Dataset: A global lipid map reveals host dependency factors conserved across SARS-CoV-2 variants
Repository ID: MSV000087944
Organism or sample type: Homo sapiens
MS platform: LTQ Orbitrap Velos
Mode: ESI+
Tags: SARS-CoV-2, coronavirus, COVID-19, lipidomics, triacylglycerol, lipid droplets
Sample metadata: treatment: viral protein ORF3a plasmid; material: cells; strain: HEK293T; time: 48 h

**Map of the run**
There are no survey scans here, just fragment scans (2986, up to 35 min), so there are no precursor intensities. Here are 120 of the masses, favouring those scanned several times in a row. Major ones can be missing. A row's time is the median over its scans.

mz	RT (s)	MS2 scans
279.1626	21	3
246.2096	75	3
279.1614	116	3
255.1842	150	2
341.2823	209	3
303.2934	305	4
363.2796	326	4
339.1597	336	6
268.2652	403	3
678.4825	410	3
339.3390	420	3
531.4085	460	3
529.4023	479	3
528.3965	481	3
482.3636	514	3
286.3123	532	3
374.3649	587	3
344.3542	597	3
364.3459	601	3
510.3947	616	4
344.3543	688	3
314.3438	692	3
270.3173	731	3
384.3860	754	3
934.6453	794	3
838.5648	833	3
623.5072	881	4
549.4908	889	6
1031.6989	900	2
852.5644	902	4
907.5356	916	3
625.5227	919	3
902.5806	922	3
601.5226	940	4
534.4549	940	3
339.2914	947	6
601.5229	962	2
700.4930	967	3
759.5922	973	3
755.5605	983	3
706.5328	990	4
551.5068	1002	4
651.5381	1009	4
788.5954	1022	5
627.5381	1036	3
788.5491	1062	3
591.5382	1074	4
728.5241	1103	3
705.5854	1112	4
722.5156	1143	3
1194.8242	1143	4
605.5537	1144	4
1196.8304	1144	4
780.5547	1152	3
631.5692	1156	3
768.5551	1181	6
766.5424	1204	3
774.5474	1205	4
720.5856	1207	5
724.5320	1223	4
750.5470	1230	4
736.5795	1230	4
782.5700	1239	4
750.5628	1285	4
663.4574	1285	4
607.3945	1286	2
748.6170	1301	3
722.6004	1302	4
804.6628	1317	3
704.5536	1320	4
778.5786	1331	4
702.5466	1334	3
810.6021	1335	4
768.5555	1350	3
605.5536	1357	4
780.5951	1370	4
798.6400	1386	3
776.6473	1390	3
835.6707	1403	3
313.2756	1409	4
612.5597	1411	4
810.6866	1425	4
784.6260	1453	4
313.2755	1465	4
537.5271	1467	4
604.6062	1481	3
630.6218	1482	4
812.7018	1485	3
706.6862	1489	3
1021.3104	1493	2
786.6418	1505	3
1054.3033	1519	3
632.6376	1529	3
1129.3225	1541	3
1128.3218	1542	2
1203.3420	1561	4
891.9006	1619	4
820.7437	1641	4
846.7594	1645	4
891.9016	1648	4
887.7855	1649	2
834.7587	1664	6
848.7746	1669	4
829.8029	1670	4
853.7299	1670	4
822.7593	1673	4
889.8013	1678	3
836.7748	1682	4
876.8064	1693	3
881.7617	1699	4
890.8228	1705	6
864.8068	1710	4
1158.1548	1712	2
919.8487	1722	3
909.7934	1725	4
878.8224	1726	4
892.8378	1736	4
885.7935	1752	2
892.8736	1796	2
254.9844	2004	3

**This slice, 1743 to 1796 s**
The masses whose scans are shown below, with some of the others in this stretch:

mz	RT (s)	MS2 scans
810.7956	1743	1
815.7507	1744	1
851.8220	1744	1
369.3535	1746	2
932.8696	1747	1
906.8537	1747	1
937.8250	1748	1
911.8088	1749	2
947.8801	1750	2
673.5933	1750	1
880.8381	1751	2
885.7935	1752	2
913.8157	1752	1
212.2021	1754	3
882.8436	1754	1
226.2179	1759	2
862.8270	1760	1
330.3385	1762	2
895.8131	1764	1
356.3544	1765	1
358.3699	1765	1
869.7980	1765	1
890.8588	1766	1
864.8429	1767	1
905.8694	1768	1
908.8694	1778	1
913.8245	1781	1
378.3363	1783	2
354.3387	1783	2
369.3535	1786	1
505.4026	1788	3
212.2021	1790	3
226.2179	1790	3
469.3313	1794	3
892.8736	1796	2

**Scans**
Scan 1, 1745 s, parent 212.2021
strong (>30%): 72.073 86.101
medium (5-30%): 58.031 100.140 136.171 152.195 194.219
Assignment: Best ion formula, uncertain: C13H26NO+. Some main peaks are unassigned, so the spectrum may be mixed.

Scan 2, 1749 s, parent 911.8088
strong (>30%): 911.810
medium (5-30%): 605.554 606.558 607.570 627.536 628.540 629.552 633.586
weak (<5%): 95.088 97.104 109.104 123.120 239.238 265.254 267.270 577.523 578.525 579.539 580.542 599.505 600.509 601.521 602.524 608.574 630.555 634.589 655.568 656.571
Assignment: Likely formula C57H108O6 ([M+Na]+, ion C57H108NaO6+). (p = 0.87). Likely class: Glycerolipids.
Peak assignments: 911.810 precursor | 655.568 C41H76NaO4+ | 633.586 C41H77O4+ | 629.552 C39H74NaO4+ | 627.536 C39H72NaO4+ | 607.570 C39H75O4+ | 605.554 C39H73O4+ | 599.505 C37H68NaO4+ | 579.539 C37H71O4+ | 577.523 C37H69O4+ | 267.270 C18H35O+ | 265.254 C18H33O+ | 239.238 C16H31O+

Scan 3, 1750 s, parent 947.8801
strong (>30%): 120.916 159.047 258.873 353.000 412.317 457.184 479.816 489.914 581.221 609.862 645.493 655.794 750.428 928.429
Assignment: Best ion formula, uncertain: C59H115N2O6+. This ion alone may not settle the call.

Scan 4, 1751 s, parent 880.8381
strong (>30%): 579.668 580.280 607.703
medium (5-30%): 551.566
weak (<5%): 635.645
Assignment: Best ion formula, uncertain: C55H110NO6+.

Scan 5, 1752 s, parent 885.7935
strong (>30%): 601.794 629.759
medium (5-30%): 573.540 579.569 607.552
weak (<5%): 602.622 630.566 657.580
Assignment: Ion formula C55H106NaO6+; adduct and structure open. A better scan would help confirm this.

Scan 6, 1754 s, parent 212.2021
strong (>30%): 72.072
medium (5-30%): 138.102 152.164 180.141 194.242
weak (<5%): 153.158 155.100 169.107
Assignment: Best ion formula, uncertain: C13H26NO+. Some main peaks are unassigned, so the spectrum may be mixed.

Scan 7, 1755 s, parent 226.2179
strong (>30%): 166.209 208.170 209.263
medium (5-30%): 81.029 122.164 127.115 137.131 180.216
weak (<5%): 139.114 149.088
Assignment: Best ion formula, uncertain: C14H28NO+. A better scan would help confirm this. Some main peaks are unassigned, so the spectrum may be mixed.

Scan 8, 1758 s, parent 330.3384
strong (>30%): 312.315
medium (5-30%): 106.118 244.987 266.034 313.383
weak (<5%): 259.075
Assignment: Best ion formula, uncertain: C20H44NO2+. Some main peaks are unassigned, so the spectrum may be mixed.

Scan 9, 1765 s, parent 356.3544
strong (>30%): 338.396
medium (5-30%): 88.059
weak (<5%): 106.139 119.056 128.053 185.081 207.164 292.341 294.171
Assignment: Ion formula C22H46NO2+; adduct and structure open. Some main peaks are unassigned, so the spectrum may be mixed.

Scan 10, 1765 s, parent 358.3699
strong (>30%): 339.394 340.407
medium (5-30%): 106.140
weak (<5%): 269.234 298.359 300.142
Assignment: Best ion formula, uncertain: C22H48NO2+. A better scan would help confirm this.

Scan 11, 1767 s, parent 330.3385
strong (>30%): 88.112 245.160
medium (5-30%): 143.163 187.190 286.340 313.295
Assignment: Best ion formula, uncertain: C20H44NO2+.

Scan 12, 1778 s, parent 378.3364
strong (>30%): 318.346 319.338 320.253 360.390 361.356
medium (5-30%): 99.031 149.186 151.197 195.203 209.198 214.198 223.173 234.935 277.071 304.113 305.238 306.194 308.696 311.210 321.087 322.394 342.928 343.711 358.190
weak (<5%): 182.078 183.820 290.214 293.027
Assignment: Ion formula C22H45NNaO2+; adduct and structure open. This ion alone may not settle the call. Some main peaks are unassigned, so the spectrum may be mixed.

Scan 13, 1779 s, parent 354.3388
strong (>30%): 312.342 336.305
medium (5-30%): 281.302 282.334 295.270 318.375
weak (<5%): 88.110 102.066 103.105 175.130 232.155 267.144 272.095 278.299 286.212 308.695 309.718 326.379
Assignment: Best ion formula, uncertain: C22H44NO2+. (p = 0.87)

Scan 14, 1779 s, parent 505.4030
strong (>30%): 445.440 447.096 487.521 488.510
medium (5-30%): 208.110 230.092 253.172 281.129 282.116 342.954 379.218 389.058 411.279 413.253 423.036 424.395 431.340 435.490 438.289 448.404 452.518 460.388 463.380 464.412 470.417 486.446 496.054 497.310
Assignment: Best ion formula, uncertain: C30H53N2O4+. A better scan would help confirm this. Some main peaks are unassigned, so the spectrum may be mixed.

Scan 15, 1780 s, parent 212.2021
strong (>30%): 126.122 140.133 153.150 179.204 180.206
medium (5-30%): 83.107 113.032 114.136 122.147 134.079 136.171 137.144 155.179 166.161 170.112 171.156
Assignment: Best ion formula, uncertain: C13H26NO+. Some main peaks are unassigned, so the spectrum may be mixed.

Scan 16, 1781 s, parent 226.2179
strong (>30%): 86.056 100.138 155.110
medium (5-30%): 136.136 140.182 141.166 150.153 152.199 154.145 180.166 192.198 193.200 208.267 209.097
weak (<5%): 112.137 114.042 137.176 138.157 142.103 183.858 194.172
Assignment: Best ion formula, uncertain: C14H28NO+. A better scan would help confirm this. Some main peaks are unassigned, so the spectrum may be mixed.

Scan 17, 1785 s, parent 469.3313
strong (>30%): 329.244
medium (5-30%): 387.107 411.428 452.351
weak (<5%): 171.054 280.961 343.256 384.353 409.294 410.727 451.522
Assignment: Best ion formula, uncertain: C28H46NaO4+. A better scan would help confirm this.

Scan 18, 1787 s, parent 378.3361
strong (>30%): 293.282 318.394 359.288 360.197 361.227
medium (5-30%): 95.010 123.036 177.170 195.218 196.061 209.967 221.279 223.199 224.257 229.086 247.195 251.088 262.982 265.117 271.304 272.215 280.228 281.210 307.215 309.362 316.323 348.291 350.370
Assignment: Best ion formula, uncertain: C22H45NNaO2+. This ion alone may not settle the call. Some main peaks are unassigned, so the spectrum may be mixed.

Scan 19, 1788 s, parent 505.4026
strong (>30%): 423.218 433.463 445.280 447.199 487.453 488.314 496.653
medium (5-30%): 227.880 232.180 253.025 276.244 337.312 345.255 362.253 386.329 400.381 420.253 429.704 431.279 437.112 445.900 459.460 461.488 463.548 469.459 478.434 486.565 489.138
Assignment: Best ion formula, uncertain: C30H53N2O4+. A better scan would help confirm this. Some main peaks are unassigned, so the spectrum may be mixed.

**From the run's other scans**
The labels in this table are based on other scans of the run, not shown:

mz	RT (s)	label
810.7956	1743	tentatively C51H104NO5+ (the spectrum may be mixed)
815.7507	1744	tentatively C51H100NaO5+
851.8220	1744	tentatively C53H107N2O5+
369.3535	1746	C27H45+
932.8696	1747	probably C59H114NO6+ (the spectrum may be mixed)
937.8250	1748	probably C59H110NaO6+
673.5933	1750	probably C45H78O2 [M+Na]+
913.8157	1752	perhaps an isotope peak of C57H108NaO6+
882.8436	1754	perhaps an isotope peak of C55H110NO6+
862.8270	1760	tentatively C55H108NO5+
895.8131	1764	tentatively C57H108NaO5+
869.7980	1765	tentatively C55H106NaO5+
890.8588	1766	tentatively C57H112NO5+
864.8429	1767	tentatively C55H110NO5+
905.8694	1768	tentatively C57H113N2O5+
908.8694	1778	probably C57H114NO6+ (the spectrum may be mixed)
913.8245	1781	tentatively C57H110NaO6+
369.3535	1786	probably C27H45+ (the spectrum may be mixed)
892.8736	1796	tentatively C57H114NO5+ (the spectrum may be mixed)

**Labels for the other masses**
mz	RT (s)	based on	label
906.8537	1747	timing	probably [M+NH4]+ of the molecule that gives 911.8088 (C57H108O6)
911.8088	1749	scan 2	probably C57H108O6 [M+Na]+
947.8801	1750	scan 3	tentatively C59H115N2O6+
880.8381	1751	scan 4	tentatively C55H110NO6+
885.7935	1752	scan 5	probably C55H106NaO6+
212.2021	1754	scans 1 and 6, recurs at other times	tentatively C13H26NO+ (the spectrum may be mixed) (perhaps background, or a peak's tail)
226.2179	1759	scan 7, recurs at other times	tentatively C14H28NO+ (the spectrum may be mixed) (perhaps background, or a peak's tail)
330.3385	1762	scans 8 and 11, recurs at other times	tentatively C20H44NO2+ (the spectrum may be mixed) (perhaps background, or a peak's tail)
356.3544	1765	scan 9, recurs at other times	probably C22H46NO2+ (the spectrum may be mixed) (perhaps background, or a peak's tail)
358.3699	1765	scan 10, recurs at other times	tentatively C22H48NO2+ (perhaps background, or a peak's tail)
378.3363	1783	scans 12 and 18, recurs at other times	probably C22H45NNaO2+ (the spectrum may be mixed) (perhaps background, or a peak's tail)
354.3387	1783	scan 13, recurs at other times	tentatively C22H44NO2+ (perhaps background, or a peak's tail)
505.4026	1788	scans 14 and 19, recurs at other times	tentatively C30H53N2O4+ (the spectrum may be mixed) (perhaps background, or a peak's tail)
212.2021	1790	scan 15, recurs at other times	tentatively C13H26NO+ (the spectrum may be mixed) (perhaps background, or a peak's tail)
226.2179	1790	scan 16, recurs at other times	tentatively C14H28NO+ (the spectrum may be mixed) (perhaps background, or a peak's tail)
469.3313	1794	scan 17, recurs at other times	tentatively C28H46NaO4+ (perhaps background, or a peak's tail)

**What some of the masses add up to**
- At 1749 s, 2 masses probably come from one molecule, C57H108O6: 911.8088 [M+Na]+ and 906.8537 [M+NH4]+.